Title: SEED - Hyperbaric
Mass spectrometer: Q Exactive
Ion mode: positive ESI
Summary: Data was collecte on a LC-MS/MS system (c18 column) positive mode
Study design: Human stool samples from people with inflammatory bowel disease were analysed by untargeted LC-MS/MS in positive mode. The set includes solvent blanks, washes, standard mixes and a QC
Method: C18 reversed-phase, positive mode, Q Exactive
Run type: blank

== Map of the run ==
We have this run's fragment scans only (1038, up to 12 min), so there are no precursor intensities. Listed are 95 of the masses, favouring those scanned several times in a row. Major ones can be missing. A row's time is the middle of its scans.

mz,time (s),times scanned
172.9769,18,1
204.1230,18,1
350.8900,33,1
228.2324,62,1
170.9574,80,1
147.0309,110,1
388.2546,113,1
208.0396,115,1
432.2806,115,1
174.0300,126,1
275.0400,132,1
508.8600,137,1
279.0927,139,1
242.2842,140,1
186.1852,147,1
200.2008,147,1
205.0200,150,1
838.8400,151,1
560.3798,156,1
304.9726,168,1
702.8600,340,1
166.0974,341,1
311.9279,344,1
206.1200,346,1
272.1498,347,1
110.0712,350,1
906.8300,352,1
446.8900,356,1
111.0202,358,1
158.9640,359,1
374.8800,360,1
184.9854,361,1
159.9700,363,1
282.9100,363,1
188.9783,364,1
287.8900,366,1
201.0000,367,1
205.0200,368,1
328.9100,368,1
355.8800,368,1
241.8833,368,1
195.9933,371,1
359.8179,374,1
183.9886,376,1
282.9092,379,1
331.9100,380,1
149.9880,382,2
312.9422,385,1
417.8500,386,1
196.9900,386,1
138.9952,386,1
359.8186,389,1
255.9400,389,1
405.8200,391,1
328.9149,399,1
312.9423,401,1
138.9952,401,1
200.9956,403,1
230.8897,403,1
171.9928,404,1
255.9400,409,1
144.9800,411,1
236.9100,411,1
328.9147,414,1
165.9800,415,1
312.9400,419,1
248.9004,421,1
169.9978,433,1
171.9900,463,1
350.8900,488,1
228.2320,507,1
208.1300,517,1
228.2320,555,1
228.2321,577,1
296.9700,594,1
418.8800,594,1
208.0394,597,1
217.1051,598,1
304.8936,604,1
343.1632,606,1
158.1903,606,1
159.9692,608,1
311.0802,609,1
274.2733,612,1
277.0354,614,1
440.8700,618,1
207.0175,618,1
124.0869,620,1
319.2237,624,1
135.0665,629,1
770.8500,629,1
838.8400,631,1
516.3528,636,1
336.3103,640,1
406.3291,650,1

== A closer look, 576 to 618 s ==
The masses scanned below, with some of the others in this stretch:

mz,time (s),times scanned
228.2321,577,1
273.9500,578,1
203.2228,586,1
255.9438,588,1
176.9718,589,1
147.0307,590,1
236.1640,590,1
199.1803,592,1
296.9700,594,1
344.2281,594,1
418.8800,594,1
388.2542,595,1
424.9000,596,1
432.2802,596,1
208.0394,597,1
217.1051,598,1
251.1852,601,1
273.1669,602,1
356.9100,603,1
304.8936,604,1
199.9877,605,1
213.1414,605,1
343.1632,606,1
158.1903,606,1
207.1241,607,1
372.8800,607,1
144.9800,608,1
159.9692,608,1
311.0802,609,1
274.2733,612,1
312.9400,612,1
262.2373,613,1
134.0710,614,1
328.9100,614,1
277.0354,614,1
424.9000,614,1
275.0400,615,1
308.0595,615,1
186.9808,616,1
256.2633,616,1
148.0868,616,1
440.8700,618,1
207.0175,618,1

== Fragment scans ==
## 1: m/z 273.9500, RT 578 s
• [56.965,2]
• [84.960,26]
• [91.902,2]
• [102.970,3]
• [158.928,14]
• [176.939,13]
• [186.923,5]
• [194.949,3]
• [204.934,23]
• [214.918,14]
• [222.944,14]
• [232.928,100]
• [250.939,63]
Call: Reads as inorganic or metal-containing ion.

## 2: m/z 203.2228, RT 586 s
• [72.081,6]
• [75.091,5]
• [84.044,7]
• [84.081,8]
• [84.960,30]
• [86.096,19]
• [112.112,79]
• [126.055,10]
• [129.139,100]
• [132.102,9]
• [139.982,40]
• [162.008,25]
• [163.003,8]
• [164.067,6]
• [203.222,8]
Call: [M+H]+ of C10H26N4; best candidate, uncertain: Spermine, NCCCNCCCCNCCCN. Much of the strong signal is not assigned to this ion.

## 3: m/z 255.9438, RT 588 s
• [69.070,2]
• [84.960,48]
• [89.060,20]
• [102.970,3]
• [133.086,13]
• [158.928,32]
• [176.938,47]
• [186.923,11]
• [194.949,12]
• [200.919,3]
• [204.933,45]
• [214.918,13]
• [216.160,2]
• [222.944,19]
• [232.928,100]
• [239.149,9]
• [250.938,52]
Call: Reads as inorganic or metal-containing ion.

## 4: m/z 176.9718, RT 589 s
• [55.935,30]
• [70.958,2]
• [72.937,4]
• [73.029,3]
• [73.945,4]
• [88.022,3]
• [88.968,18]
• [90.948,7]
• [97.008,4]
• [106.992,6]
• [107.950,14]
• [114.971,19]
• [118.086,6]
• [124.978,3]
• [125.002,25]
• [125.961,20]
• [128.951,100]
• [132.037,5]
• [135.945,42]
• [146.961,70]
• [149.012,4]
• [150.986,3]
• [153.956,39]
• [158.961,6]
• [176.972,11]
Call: Reads as inorganic or metal-containing ion.

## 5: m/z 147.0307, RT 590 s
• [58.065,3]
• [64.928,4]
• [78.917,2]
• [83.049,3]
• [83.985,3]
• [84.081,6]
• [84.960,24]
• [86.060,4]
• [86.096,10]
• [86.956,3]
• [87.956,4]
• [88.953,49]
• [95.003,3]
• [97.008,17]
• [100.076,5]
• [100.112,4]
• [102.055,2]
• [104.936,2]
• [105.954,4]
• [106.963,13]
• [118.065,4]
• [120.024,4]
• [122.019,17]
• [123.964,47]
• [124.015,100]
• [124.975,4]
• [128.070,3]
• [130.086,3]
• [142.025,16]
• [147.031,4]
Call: No formula scored well. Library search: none.

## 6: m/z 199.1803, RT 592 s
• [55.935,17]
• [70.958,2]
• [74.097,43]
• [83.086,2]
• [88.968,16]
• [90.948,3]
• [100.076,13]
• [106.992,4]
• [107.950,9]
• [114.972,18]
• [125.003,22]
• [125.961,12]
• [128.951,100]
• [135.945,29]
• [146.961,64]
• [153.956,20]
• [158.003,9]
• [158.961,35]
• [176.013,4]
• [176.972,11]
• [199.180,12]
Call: Tentative composition C11H23N2O+. The call may need more than this one scan. Much of the strong signal is not assigned to this ion.

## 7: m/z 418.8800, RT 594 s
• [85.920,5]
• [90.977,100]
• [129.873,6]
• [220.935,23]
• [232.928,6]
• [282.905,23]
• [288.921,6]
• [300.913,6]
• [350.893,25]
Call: Reads as inorganic or metal-containing ion.

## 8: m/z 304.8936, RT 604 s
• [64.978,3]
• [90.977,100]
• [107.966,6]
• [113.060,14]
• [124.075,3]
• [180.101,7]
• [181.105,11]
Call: Reads as inorganic or metal-containing ion.

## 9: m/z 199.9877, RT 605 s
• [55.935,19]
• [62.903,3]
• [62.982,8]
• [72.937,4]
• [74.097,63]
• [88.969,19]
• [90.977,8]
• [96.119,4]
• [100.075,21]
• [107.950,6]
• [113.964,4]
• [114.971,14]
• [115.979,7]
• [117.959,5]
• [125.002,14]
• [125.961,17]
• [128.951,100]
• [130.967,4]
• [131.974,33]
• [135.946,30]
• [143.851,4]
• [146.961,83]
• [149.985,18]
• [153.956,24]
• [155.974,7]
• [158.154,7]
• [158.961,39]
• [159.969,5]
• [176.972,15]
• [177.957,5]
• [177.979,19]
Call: Reads as inorganic or metal-containing ion.

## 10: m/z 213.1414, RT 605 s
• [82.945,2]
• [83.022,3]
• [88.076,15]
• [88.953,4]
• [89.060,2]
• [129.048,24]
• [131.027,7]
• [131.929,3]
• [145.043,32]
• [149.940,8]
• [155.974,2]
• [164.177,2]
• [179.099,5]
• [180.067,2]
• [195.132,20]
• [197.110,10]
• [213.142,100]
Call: Precursor loses H2O to 195.132. No formula scored well. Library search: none.

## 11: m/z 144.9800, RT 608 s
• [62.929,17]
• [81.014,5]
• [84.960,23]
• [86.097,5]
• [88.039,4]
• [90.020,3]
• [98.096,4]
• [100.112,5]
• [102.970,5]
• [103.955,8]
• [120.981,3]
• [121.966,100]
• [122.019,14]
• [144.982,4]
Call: Reads as inorganic or metal-containing ion.

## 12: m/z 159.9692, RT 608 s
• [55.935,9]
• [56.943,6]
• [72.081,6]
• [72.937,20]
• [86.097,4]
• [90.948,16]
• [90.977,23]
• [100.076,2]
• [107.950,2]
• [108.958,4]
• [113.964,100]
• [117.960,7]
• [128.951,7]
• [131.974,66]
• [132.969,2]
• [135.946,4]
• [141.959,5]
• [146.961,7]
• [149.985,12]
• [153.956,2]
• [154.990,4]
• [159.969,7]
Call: Reads as inorganic or metal-containing ion.

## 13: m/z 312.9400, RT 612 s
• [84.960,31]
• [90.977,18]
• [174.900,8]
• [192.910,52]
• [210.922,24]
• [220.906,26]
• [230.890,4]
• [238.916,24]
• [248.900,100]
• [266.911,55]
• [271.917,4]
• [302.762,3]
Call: Reads as inorganic or metal-containing ion.

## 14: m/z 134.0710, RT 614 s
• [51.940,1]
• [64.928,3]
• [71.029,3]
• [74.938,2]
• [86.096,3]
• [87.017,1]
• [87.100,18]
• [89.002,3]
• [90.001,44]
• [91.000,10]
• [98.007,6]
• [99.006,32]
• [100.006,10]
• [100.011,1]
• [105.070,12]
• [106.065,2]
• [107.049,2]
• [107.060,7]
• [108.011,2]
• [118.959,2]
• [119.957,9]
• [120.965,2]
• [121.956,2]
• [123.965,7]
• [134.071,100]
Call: Tentative composition C7H8N3+. The call may need more than this one scan.

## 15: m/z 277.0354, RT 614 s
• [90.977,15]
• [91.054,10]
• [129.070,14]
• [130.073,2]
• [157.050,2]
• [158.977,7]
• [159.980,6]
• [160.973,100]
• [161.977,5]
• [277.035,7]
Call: Reads as inorganic or metal-containing ion.

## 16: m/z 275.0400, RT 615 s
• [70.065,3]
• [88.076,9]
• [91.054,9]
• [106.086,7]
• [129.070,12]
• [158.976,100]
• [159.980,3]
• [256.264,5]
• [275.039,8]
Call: Tentative composition C16H13Cl2+.
Fragment ions:
  275.039 = precursor
  158.976 = C7H5Cl2+
  129.070 = C10H9+
  91.054 = C7H7+

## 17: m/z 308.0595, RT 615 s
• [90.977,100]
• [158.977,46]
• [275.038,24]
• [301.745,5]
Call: Reads as inorganic or metal-containing ion.

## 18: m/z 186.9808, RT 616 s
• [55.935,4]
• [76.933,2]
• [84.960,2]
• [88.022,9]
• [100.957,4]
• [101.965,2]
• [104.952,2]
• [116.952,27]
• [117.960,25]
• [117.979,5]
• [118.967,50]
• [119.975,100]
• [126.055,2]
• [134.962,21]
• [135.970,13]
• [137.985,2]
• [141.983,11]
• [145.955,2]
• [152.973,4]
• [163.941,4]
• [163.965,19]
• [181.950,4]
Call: Reads as inorganic or metal-containing ion.

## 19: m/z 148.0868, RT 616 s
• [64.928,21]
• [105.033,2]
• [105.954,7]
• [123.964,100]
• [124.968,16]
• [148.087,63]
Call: Tentative composition C8H10N3+. The call may need more than this one scan. Much of the strong signal is not assigned to this ion.

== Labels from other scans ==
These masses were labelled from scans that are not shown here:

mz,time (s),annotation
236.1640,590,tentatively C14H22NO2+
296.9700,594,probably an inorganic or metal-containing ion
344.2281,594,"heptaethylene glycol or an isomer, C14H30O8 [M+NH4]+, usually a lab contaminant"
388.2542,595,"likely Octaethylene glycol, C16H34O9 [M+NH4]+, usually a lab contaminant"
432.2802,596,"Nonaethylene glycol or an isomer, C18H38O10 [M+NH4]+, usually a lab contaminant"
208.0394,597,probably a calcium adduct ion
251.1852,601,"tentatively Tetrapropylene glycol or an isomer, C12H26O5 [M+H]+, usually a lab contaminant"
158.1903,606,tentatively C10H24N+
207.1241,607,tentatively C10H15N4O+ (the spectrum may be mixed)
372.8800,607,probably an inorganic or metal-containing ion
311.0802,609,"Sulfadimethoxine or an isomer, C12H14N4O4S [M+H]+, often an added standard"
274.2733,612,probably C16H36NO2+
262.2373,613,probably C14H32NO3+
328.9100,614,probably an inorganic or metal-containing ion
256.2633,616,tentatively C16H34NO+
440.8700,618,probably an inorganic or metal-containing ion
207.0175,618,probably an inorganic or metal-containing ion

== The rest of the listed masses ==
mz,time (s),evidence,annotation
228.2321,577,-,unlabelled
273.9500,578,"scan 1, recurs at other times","probably an inorganic or metal-containing ion (perhaps background, or a peak's tail)"
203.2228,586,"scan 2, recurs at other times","tentatively Spermine, C10H26N4 [M+H]+ (the spectrum may be mixed) (perhaps background, or a peak's tail)"
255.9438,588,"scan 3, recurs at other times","probably an inorganic or metal-containing ion (perhaps background, or a peak's tail)"
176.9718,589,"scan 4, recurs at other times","probably an inorganic or metal-containing ion (perhaps background, or a peak's tail)"
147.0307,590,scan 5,unlabelled
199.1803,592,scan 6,tentatively C11H23N2O+ (the spectrum may be mixed)
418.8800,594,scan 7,probably an inorganic or metal-containing ion
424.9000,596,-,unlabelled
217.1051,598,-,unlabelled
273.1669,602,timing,"probably [M+Na]+ of the molecule that gives 251.1852 (tentatively Tetrapropylene glycol or an isomer), usually a lab contaminant"
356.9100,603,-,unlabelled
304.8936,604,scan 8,probably an inorganic or metal-containing ion
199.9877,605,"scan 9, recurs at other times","probably an inorganic or metal-containing ion (perhaps background, or a peak's tail)"
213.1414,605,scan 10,unlabelled
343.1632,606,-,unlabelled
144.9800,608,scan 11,probably an inorganic or metal-containing ion
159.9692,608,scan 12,probably an inorganic or metal-containing ion
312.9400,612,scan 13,probably an inorganic or metal-containing ion
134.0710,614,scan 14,tentatively C7H8N3+
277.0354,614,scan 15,probably an inorganic or metal-containing ion
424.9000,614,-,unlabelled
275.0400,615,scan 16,tentatively C16H13Cl2+
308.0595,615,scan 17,probably an inorganic or metal-containing ion
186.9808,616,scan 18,probably an inorganic or metal-containing ion
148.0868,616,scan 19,tentatively C8H10N3+ (the spectrum may be mixed)

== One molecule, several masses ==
- At 601 s, 2 masses probably come from one molecule, tentatively Tetrapropylene glycol or an isomer (C12H26O5), usually a lab contaminant: 251.1852 [M+H]+ and 273.1669 [M+Na]+.